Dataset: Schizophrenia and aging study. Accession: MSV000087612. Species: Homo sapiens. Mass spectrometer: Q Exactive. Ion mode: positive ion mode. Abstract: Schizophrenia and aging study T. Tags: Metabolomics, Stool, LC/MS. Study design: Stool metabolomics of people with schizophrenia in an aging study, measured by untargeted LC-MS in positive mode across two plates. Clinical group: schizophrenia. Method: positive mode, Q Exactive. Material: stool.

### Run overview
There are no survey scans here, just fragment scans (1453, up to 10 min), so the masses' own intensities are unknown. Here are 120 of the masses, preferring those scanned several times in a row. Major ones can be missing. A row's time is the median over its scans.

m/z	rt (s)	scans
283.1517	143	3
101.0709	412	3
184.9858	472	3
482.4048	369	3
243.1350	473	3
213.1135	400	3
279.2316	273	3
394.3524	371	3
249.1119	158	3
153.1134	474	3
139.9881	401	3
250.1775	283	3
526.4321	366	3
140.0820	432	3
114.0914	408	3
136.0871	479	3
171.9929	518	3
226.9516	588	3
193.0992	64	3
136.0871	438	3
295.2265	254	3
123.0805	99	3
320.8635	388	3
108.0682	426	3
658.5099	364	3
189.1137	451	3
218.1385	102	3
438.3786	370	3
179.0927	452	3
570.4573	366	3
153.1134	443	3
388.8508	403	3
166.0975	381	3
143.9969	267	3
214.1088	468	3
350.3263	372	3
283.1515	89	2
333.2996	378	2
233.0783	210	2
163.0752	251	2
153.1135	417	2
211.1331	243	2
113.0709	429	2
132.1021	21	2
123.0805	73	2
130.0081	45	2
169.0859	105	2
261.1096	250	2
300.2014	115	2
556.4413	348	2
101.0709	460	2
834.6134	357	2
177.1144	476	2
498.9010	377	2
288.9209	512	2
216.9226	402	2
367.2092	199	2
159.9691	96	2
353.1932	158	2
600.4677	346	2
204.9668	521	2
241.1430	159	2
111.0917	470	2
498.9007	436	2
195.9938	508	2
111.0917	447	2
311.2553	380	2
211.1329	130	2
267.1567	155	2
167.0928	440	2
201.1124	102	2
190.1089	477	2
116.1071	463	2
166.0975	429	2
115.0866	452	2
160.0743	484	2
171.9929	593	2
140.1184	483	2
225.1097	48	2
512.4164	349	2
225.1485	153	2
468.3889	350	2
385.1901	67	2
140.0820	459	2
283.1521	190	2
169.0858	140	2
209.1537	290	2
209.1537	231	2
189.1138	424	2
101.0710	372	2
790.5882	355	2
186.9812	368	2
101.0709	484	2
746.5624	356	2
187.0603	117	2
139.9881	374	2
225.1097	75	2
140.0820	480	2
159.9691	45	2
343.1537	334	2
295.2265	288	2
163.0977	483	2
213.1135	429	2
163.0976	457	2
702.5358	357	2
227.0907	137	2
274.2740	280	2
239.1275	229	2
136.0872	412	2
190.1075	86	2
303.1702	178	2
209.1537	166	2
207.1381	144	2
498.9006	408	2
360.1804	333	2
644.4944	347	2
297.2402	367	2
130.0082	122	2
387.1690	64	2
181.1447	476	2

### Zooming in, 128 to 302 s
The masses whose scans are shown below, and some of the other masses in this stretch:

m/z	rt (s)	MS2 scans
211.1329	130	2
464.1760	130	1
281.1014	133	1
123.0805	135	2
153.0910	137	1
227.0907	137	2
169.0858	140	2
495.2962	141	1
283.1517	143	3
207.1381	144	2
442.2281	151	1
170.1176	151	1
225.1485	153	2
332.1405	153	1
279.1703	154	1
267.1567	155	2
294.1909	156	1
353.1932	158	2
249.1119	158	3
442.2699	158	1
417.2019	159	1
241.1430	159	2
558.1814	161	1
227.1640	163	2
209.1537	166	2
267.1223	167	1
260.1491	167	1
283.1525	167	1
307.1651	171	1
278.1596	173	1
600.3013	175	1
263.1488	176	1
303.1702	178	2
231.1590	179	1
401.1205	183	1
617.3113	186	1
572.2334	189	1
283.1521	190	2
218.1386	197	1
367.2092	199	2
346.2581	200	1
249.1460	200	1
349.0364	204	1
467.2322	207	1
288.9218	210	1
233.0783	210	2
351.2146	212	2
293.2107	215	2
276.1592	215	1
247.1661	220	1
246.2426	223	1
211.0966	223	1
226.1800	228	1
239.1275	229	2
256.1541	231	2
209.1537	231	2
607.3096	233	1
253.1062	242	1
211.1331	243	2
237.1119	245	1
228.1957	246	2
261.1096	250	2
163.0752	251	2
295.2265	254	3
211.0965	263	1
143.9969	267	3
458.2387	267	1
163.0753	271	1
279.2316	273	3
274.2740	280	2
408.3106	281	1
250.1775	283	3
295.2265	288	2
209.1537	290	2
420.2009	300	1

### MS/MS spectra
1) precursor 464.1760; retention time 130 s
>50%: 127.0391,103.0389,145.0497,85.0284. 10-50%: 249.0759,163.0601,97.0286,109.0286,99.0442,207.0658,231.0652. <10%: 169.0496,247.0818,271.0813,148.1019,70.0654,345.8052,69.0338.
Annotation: Ion formula C19H30NO12+; adduct and structure open. (p = 1.00).
Peak assignments:
- m/z 271.0813 C12H15O7+ (C7H15NO5 lost)
- m/z 249.0759 C13H13O5+
- m/z 247.0818 C10H15O7+
- m/z 231.0652 C13H11O4+
- m/z 207.0658 C11H11O4+
- m/z 169.0496 C8H9O4+
- m/z 163.0601 C6H11O5+
- m/z 145.0497 C6H9O4+
- m/z 127.0391 C6H7O3+
- m/z 109.0286 C6H5O2+
- m/z 103.0389 C4H7O3+
- m/z 99.0442 C5H7O2+
- m/z 97.0286 C5H5O2+
- m/z 85.0284 C4H5O2+
- m/z 69.0338 C4H5O+

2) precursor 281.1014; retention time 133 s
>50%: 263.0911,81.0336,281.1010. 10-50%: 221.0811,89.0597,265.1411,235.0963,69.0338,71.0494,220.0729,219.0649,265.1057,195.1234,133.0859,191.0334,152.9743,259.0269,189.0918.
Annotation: Ion formula probably C14H17O6+. (p = 0.83).
Peak assignments:
- m/z 281.1010 C14H17O6+ (precursor)
- m/z 263.0911 C14H15O5+ (H2O lost)
- m/z 235.0963 C13H15O4+ (CH2O2 lost)
- m/z 221.0811 C12H13O4+ (C2H4O2 lost)
- m/z 220.0729 C12H12O4+•
- m/z 219.0649 C12H11O4+ (C2H6O2 lost)
- m/z 191.0334 C10H7O4+ (C4H10O2 lost)
- m/z 189.0918 C12H13O2+ (C2H4O4 lost)
- m/z 133.0859 C6H13O3+ (C8H4O3 lost)
- m/z 89.0597 C4H9O2+ (C10H8O4 lost)
- m/z 81.0336 C5H5O+
- m/z 71.0494 C4H7O+
- m/z 69.0338 C4H5O+

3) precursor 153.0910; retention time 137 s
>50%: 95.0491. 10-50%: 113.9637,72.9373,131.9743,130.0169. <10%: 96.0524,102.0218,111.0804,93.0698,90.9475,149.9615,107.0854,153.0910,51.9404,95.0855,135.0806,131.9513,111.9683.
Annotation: Likely formula C9H12O2 ([M+H]+, ion C9H13O2+). (p = 0.91).
Peak assignments:
- m/z 153.0910 C9H13O2+ (precursor)
- m/z 111.0804 C7H11O+ (C2H2O lost)
- m/z 95.0491 C6H7O+ (C3H6O lost)
- m/z 93.0698 C7H9+ (C2H4O2 lost)

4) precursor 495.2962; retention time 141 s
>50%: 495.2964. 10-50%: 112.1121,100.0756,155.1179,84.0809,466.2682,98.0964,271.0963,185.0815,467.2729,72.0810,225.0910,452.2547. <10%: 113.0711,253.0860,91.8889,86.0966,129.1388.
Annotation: Likely formula C28H38N4O4 ([M+H]+, ion C28H39N4O4+). (p = 0.92).
Ranked candidates for C28H38N4O4 [M+H]+:
- O=C1CC2NCCCNCCCCN(CCCN1)C(=O)CCc1ccc(O)c(c1)Oc1ccc2cc1 (in silico) 17%
- O=C1CC2NCCCNCCCCN(CCCN1)C(=O)C(Cc1ccc(O)cc1)c1cc2ccc1O (in silico) 3%
- not listed 80%
Peak assignments:
- m/z 495.2964 C28H39N4O4+ (precursor)
- m/z 452.2547 C26H34N3O4+ (C2H5N lost)
- m/z 271.0963 C16H15O4+
- m/z 253.0860 C16H13O3+
- m/z 225.0910 C15H13O2+
- m/z 155.1179 C8H15N2O+
- m/z 129.1388 C7H17N2+
- m/z 113.0711 C5H9N2O+
- m/z 112.1121 C7H14N+
- m/z 100.0756 C5H10NO+
- m/z 98.0964 C6H12N+
- m/z 86.0966 C5H12N+
- m/z 84.0809 C5H10N+
- m/z 72.0810 C4H10N+

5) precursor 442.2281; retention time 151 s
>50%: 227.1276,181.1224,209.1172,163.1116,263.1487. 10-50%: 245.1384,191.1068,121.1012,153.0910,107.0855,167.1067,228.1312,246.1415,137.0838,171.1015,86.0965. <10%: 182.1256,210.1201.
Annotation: Likely formula C18H32O11 ([M+NH4]+, ion C18H36NO11+). (p = 0.96).
Peak assignments:
- m/z 263.1487 C12H23O6+ (C6H13NO5 lost)
- m/z 245.1384 C12H21O5+ (C6H15NO6 lost)
- m/z 227.1276 C12H19O4+
- m/z 209.1172 C12H17O3+
- m/z 191.1068 C12H15O2+
- m/z 181.1224 C11H17O2+
- m/z 171.1015 C9H15O3+
- m/z 167.1067 C10H15O2+
- m/z 163.1116 C11H15O+
- m/z 153.0910 C9H13O2+
- m/z 121.1012 C9H13+
- m/z 107.0855 C8H11+

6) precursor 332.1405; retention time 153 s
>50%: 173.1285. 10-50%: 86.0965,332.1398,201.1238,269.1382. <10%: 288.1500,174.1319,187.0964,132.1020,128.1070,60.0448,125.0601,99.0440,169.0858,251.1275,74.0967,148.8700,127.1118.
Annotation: Likely formula C17H18FN3O3 ([M+H]+, ion C17H19FN3O3+).

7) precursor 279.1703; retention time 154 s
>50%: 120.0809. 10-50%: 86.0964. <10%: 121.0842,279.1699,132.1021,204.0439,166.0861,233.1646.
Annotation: [M+H]+ of H-Phe-Leu-OH (C15H22N2O3); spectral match. CC(C)CC(NC(=O)C(N)Cc1ccccc1)C(=O)O The isomer Phenylalanylisoleucine (CCC(C)C(NC(=O)C(N)Cc1ccccc1)C(=O)O) fits about as well.
Peak assignments:
- m/z 279.1699 C15H23N2O3+ (precursor)
- m/z 233.1646 C14H21N2O+ (CH2O2 lost)
- m/z 132.1021 C6H14NO2+ (C9H9NO lost)
- m/z 120.0809 C8H10N+ (C7H13NO3 lost)
- m/z 86.0964 C5H12N+ (C10H11NO3 lost)

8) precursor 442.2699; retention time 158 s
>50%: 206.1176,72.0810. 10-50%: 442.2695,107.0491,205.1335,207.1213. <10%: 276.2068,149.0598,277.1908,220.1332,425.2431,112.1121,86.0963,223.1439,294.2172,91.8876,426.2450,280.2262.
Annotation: Likely formula C25H35N3O4 ([M+H]+, ion C25H36N3O4+). (p = 0.95).
Ranked candidates for C25H35N3O4 [M+H]+:
- NCCCCN(CCCNC(=O)CCc1ccc(O)cc1)C(=O)CCc1ccc(O)cc1 (in silico) 17%
- O=C(CCc1ccc(O)cc1)NCCCCNCCCNC(=O)CCc1ccc(O)cc1 (in silico) 3%
- not listed 80%
Peak assignments:
- m/z 442.2695 C25H36N3O4+ (precursor)
- m/z 425.2431 C25H33N2O4+ (NH3 lost)
- m/z 277.1908 C16H25N2O2+ (C9H11NO2 lost)
- m/z 276.2068 C16H26N3O+ (C9H10O3 lost)
- m/z 220.1332 C13H18NO2+
- m/z 206.1176 C12H16NO2+
- m/z 205.1335 C12H17N2O+
- m/z 149.0598 C9H9O2+
- m/z 112.1121 C7H14N+
- m/z 107.0491 C7H7O+
- m/z 72.0810 C4H10N+

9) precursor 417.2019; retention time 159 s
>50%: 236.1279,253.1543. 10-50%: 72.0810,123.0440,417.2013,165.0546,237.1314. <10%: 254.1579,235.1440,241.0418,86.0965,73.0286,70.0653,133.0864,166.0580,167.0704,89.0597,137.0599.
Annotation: Likely formula C22H28N2O6 ([M+H]+, ion C22H29N2O6+). (p = 0.97). Class: Phenols.
Ranked candidates for C22H28N2O6 [M+H]+:
- O=C(CCc1ccc(O)c(O)c1)NCCCCNC(=O)CCc1ccc(O)c(O)c1 (in silico) 20%
- O=C(CCc1ccc(O)cc1O)NCCCCNC(=O)CCc1ccc(O)cc1O 4%
- not listed 76%
Peak assignments:
- m/z 417.2013 C22H29N2O6+ (precursor)
- m/z 253.1543 C13H21N2O3+ (C9H8O3 lost)
- m/z 236.1279 C13H18NO3+ (C9H11NO3 lost)
- m/z 235.1440 C13H19N2O2+ (C9H10O4 lost)
- m/z 165.0546 C9H9O3+
- m/z 123.0440 C7H7O2+
- m/z 86.0965 C5H12N+
- m/z 73.0286 C3H5O2+
- m/z 72.0810 C4H10N+

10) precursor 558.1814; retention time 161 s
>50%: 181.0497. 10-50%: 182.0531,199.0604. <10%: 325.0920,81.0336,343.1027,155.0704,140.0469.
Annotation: Tentatively COc1cc(C(=O)OCC2OC(OC(=O)c3cc(OC)c(O)c(OC)c3)C(O)C(O)C2O)cc(OC)c1O or a related isomer (C24H28O14, [M+NH4]+). (p = 0.52). Class: Tannins.
Peak assignments:
- m/z 325.0920 C15H17O8+
- m/z 199.0604 C9H11O5+
- m/z 181.0497 C9H9O4+

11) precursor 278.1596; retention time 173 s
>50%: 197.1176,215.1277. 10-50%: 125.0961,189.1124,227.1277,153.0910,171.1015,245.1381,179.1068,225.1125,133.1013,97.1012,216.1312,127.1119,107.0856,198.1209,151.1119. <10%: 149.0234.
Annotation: Likely formula C12H20O6 ([M+NH4]+, ion C12H24NO6+). (p = 0.94).
Ranked candidates for C12H20O6 [M+NH4]+:
- O=C(O)CCCCCCCC(=O)CC(O)C(=O)O (in silico) 14%
- 8-[(2S,4S)-2,4-dihydroxy-3-oxooxolan-2-yl]octanoic acid, O=C(O)CCCCCCCC1(O)OCC(O)C1=O 9%
- not listed 77%
Peak assignments:
- m/z 225.1125 C12H17O4+ (2 H2O + NH3 lost)
- m/z 215.1277 C11H19O4+ (CH5NO2 lost)
- m/z 197.1176 C11H17O3+
- m/z 189.1124 C9H17O4+ (C3H7NO2 lost)
- m/z 179.1068 C11H15O2+
- m/z 171.1015 C9H15O3+ (C3H9NO3 lost)
- m/z 153.0910 C9H13O2+
- m/z 151.1119 C10H15O+
- m/z 149.0234 C8H5O3+
- m/z 133.1013 C10H13+
- m/z 127.1119 C8H15O+ (C4H9NO5 lost)
- m/z 125.0961 C8H13O+ (C4H11NO5 lost)
- m/z 107.0856 C8H11+
- m/z 97.1012 C7H13+ (C5H11NO6 lost)

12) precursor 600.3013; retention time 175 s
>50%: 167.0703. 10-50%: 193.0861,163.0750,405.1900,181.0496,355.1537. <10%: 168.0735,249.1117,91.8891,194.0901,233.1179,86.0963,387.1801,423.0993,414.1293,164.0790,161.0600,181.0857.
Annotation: Likely formula C29H42O12 ([M+NH4]+, ion C29H46NO12+). (p = 0.95).
Peak assignments:
- m/z 405.1900 C22H29O7+ (C7H17NO5 lost)
- m/z 249.1117 C14H17O4+
- m/z 233.1179 C14H17O3+
- m/z 193.0861 C11H13O3+
- m/z 181.0857 C10H13O3+
- m/z 181.0496 C9H9O4+
- m/z 167.0703 C9H11O3+
- m/z 163.0750 C10H11O2+
- m/z 161.0600 C10H9O2+

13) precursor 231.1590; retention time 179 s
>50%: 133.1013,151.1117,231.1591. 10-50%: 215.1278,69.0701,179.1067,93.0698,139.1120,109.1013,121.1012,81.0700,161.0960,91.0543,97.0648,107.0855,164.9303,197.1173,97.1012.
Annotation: Ion formula C12H23O4+; adduct and structure open. (p = 1.00).
Peak assignments:
- m/z 231.1591 C12H23O4+ (precursor)
- m/z 215.1278 C11H19O4+ (CH4 lost)
- m/z 197.1173 C11H17O3+
- m/z 179.1067 C11H15O2+
- m/z 161.0960 C11H13O+
- m/z 151.1117 C10H15O+
- m/z 139.1120 C9H15O+ (C3H8O3 lost)
- m/z 133.1013 C10H13+
- m/z 121.1012 C9H13+
- m/z 109.1013 C8H13+ (C4H10O4 lost)
- m/z 107.0855 C8H11+
- m/z 97.1012 C7H13+ (C5H10O4 lost)
- m/z 97.0648 C6H9O+ (C6H14O3 lost)
- m/z 93.0698 C7H9+
- m/z 91.0543 C7H7+
- m/z 81.0700 C6H9+ (C6H14O4 lost)
- m/z 69.0701 C5H9+ (C7H14O4 lost)

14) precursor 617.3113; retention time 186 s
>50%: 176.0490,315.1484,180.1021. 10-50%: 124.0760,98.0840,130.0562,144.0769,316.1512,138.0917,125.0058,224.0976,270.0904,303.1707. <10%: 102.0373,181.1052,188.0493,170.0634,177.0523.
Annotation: By mass alone: 144.0769 C5H10N3O2+, 138.0917 C8H12NO+, 124.0760 C7H10NO+. No formula scored well. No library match.

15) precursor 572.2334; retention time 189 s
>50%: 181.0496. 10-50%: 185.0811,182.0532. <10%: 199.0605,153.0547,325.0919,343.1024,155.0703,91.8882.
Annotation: Likely formula C26H34O13 ([M+NH4]+, ion C26H38NO13+). (p = 0.98). Class: Tannins.
Ranked candidates for C26H34O13 [M+NH4]+:
- COc1cc(C(=O)OCC2OC(Oc3c(OC)cc(CCCO)cc3OC)C(O)C(O)C2O)cc(OC)c1O (in silico) 8%
- COc1cc(C(=O)OCC2OC(Oc3c(OC)cc(CC(C)O)cc3OC)C(O)C(O)C2O)cc(OC)c1O (in silico) 3%
- not listed 89%
Peak assignments:
- m/z 343.1024 C15H19O9+
- m/z 325.0919 C15H17O8+
- m/z 199.0605 C9H11O5+
- m/z 185.0811 C9H13O4+
- m/z 181.0496 C9H9O4+
- m/z 153.0547 C8H9O3+

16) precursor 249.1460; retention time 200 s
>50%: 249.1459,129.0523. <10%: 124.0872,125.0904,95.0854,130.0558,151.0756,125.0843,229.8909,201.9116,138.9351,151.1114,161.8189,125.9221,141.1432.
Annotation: Likely formula C13H22O3 ([M+Na]+, ion C13H22NaO3+). Another ion of the same compound would help confirm this. (p = 0.90).
Peak assignments:
- m/z 249.1459 C13H22NaO3+ (precursor)
- m/z 151.1114 C10H15O+ (C3H7NaO2 lost)
- m/z 151.0756 C9H11O2+
- m/z 129.0523 C4H10NaO3+ (C9H12 lost)
- m/z 95.0854 C7H11+ (C6H11NaO3 lost)

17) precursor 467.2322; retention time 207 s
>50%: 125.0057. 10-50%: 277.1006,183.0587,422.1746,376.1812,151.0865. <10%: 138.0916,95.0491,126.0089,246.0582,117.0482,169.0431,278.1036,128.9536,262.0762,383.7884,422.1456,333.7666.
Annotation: Neutral losses: C2H7N to 422.1746. By mass alone: 151.0865 C8H11N2O+, 138.0916 C8H12NO+, 95.0491 C6H7O+. Tentative formulas, best first: C22H35N4O5S+ 0.19. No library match.

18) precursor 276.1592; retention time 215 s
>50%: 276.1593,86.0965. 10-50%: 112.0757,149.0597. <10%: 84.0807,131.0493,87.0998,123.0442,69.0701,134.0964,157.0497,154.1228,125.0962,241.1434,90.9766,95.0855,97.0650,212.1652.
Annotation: Ion formula C16H22NO3+; adduct and structure open. (p = 1.00).
Ranked candidates for C16H21NO3 [M+H]+:
- O=C(CCC=Cc1ccc(O)c(O)c1)N1CCCCC1 (in silico) 13%
- not listed 87%
Peak assignments:
- m/z 276.1593 C16H22NO3+ (precursor)
- m/z 154.1228 C9H16NO+ (C7H6O2 lost)
- m/z 149.0597 C9H9O2+ (C7H13NO lost)
- m/z 134.0964 C9H12N+ (C7H10O3 lost)
- m/z 131.0493 C9H7O+ (C7H15NO2 lost)
- m/z 125.0962 C8H13O+ (C8H9NO2 lost)
- m/z 123.0442 C7H7O2+ (C9H15NO lost)
- m/z 112.0757 C6H10NO+ (C10H12O2 lost)
- m/z 97.0650 C6H9O+ (C10H13NO2 lost)
- m/z 95.0855 C7H11+ (C9H11NO3 lost)
- m/z 86.0965 C5H12N+ (C11H10O3 lost)
- m/z 84.0807 C5H10N+ (C11H12O3 lost)
- m/z 69.0701 C5H9+

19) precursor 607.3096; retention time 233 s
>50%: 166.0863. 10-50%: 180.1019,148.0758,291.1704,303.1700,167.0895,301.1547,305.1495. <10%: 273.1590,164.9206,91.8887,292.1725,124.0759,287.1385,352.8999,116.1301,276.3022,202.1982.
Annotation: Likely formula C33H42N4O7 ([M+H]+, ion C33H43N4O7+). (p = 0.93).
Peak assignments:
- m/z 305.1495 C16H21N2O4+
- m/z 303.1700 C17H23N2O3+
- m/z 301.1547 C17H21N2O3+
- m/z 291.1704 C16H23N2O3+
- m/z 287.1385 C16H19N2O3+
- m/z 273.1590 C16H21N2O2+
- m/z 180.1019 C10H14NO2+
- m/z 166.0863 C9H12NO2+
- m/z 148.0758 C9H10NO+
- m/z 124.0759 C7H10NO+

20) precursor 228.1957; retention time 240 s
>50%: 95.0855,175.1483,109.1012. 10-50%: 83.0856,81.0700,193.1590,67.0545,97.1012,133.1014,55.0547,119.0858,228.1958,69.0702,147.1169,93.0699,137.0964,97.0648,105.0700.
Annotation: Ion formula C13H26NO2+; adduct and structure open. (p = 1.00).
Peak assignments:
- m/z 228.1958 C13H26NO2+ (precursor)
- m/z 193.1590 C13H21O+ (H2O + NH3 lost)
- m/z 175.1483 C13H19+ (2 H2O + NH3 lost)
- m/z 147.1169 C11H15+
- m/z 133.1014 C10H13+
- m/z 119.0858 C9H11+
- m/z 109.1012 C8H13+ (C5H13NO2 lost)
- m/z 105.0700 C8H9+
- m/z 97.1012 C7H13+ (C6H13NO2 lost)
- m/z 97.0648 C6H9O+ (C7H17NO lost)
- m/z 95.0855 C7H11+ (C6H15NO2 lost)
- m/z 93.0699 C7H9+
- m/z 83.0856 C6H11+ (C7H15NO2 lost)
- m/z 81.0700 C6H9+ (C7H17NO2 lost)
- m/z 69.0702 C5H9+ (C8H17NO2 lost)
- m/z 67.0545 C5H7+ (C8H19NO2 lost)
- m/z 55.0547 C4H7+ (C9H19NO2 lost)

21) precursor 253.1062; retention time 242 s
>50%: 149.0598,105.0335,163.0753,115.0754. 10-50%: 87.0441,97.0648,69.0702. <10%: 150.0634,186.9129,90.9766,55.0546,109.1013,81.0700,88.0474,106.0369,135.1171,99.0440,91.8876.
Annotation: Likely formula C13H16O5 ([M+H]+, ion C13H17O5+). (p = 0.94).
Peak assignments:
- m/z 163.0753 C10H11O2+ (C3H6O3 lost)
- m/z 149.0598 C9H9O2+ (C4H8O3 lost)
- m/z 135.1171 C10H15+ (C3H2O5 lost)
- m/z 115.0754 C6H11O2+ (C7H6O3 lost)
- m/z 109.1013 C8H13+ (C5H4O5 lost)
- m/z 105.0335 C7H5O+ (C6H12O4 lost)
- m/z 99.0440 C5H7O2+ (C8H10O3 lost)
- m/z 97.0648 C6H9O+ (C7H8O4 lost)
- m/z 87.0441 C4H7O2+ (C9H10O3 lost)
- m/z 81.0700 C6H9+ (C7H8O5 lost)
- m/z 69.0702 C5H9+ (C8H8O5 lost)
- m/z 55.0546 C4H7+ (C9H10O5 lost)

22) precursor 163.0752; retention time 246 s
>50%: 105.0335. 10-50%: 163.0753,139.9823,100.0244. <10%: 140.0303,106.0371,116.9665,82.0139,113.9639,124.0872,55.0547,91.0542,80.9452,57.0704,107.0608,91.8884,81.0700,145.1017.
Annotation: Ion formula C10H11O2+; adduct and structure open. (p = 0.94).
Peak assignments:
- m/z 163.0753 C10H11O2+ (precursor)
- m/z 105.0335 C7H5O+ (C3H6O lost)

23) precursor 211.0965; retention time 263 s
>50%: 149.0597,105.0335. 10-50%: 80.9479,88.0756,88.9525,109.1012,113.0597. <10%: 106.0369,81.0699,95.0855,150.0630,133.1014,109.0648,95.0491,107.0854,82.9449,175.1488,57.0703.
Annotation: Ion formula C11H15O4+; adduct and structure open. (p = 0.98).
Ranked candidates for C11H14O4 [M+H]+:
- 2-(2-Hydroxyethoxy)ethyl benzoate, O=C(OCCOCCO)c1ccccc1 12%
- not listed 88%
Peak assignments:
- m/z 149.0597 C9H9O2+ (C2H6O2 lost)
- m/z 133.1014 C10H13+ (CH2O4 lost)
- m/z 113.0597 C6H9O2+ (C5H6O2 lost)
- m/z 109.1012 C8H13+ (C3H2O4 lost)
- m/z 109.0648 C7H9O+ (C4H6O3 lost)
- m/z 107.0854 C8H11+ (C3H4O4 lost)
- m/z 105.0335 C7H5O+ (C4H10O3 lost)
- m/z 95.0855 C7H11+ (C4H4O4 lost)
- m/z 95.0491 C6H7O+ (C5H8O3 lost)
- m/z 81.0699 C6H9+ (C5H6O4 lost)
- m/z 57.0703 C4H9+ (C7H6O4 lost)

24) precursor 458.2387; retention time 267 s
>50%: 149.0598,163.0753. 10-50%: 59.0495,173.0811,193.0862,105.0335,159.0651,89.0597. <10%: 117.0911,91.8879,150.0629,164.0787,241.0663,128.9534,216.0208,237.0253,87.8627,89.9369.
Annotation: Likely formula C22H32O9 ([M+NH4]+, ion C22H36NO9+). (p = 0.93).
Peak assignments:
- m/z 193.0862 C11H13O3+
- m/z 173.0811 C8H13O4+
- m/z 163.0753 C10H11O2+
- m/z 159.0651 C7H11O4+
- m/z 149.0598 C9H9O2+
- m/z 117.0911 C6H13O2+
- m/z 105.0335 C7H5O+
- m/z 89.0597 C4H9O2+
- m/z 59.0495 C3H7O+

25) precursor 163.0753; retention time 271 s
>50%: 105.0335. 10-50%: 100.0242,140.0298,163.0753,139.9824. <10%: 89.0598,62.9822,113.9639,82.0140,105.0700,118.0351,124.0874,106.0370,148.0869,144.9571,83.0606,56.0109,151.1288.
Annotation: Ion formula C10H11O2+; adduct and structure open. (p = 0.98).
Peak assignments:
- m/z 163.0753 C10H11O2+ (precursor)
- m/z 105.0700 C8H9+ (C2H2O2 lost)
- m/z 105.0335 C7H5O+ (C3H6O lost)

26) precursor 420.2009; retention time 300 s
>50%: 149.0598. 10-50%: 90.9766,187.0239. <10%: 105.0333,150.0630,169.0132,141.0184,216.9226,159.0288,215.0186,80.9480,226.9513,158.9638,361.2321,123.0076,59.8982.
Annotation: [M+NH4]+ of C22H26O7, probably 2-[2-[2-(2-benzoyloxyethoxy)ethoxy]ethoxy]ethyl benzoate, O=C(OCCOCCOCCOCCOC(=O)c1ccccc1)c1ccccc1. (p = 0.72).
Ranked candidates for C22H26O7 [M+NH4]+:
- 2-[2-[2-(2-benzoyloxyethoxy)ethoxy]ethoxy]ethyl benzoate, O=C(OCCOCCOCCOCCOC(=O)c1ccccc1)c1ccccc1 72%
- not listed 28%
Peak assignments:
- m/z 215.0186 C8H7O7+
- m/z 187.0239 C7H7O6+
- m/z 169.0132 C7H5O5+
- m/z 159.0288 C6H7O5+
- m/z 149.0598 C9H9O2+
- m/z 141.0184 C6H5O4+
- m/z 105.0333 C7H5O+ benzoyl

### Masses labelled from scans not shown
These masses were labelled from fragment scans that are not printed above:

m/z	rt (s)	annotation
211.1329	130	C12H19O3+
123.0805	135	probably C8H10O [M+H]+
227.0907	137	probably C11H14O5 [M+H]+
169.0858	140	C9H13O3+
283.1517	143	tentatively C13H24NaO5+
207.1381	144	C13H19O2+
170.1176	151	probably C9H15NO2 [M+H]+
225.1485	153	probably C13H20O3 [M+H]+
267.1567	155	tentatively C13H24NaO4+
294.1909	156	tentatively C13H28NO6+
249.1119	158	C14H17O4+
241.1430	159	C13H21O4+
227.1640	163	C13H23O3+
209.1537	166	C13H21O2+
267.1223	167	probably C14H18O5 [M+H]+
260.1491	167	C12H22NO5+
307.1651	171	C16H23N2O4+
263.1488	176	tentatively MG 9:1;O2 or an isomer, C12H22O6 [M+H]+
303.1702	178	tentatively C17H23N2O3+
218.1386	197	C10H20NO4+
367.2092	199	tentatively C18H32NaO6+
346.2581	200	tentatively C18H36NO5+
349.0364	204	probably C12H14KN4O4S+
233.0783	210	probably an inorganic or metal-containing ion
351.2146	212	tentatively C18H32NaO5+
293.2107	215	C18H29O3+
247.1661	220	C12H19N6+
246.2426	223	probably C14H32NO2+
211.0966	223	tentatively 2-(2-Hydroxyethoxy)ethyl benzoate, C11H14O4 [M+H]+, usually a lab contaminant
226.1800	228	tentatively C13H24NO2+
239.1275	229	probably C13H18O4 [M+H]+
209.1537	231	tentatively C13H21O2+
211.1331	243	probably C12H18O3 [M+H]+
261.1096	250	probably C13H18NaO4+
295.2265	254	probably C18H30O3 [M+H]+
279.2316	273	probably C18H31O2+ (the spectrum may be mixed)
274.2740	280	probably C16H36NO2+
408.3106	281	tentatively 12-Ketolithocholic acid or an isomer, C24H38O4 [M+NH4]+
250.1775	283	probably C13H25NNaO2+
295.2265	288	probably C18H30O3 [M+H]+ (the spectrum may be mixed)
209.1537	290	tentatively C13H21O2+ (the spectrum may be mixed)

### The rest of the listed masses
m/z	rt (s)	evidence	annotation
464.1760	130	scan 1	C19H30NO12+
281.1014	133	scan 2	tentatively C14H17O6+
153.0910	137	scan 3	probably C9H12O2 [M+H]+
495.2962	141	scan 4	probably C28H38N4O4 [M+H]+
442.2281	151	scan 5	probably C18H32O11 [M+NH4]+
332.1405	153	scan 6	probably C17H18FN3O3 [M+H]+
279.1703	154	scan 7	putatively H-Phe-Leu-OH or an isomer, C15H22N2O3 [M+H]+
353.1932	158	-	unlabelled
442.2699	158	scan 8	probably C25H35N3O4 [M+H]+
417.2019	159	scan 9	probably C22H28N2O6 [M+H]+
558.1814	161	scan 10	tentatively COc1cc(C(=O)OCC2OC(OC(=O)c3cc(OC)c(O)c(OC)c3)C(O)C(O)C2O)cc(OC)c1O or an isomer, C24H28O14 [M+NH4]+
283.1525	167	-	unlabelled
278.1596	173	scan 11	probably C12H20O6 [M+NH4]+
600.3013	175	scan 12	probably C29H42O12 [M+NH4]+
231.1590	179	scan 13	C12H23O4+
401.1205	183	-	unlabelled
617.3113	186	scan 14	unlabelled
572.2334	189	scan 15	probably C26H34O13 [M+NH4]+
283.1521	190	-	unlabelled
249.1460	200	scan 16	probably C13H22O3 [M+Na]+
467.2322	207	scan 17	unlabelled
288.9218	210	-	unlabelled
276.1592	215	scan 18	C16H22NO3+
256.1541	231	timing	probably [M+NH4]+ of the molecule that gives 239.1275 (C13H18O4)
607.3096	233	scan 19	probably C33H42N4O7 [M+H]+
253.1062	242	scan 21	probably C13H16O5 [M+H]+
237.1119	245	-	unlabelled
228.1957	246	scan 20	C13H26NO2+
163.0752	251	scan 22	C10H11O2+
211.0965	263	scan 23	C11H15O4+
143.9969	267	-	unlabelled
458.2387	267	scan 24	probably C22H32O9 [M+NH4]+
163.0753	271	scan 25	C10H11O2+
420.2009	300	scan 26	likely 2-[2-[2-(2-benzoyloxyethoxy)ethoxy]ethoxy]ethyl benzoate, C22H26O7 [M+NH4]+, usually a lab contaminant

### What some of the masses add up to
- At 229 s, 2 masses probably come from one molecule, C13H18O4: 239.1275 [M+H]+ and 256.1541 [M+NH4]+.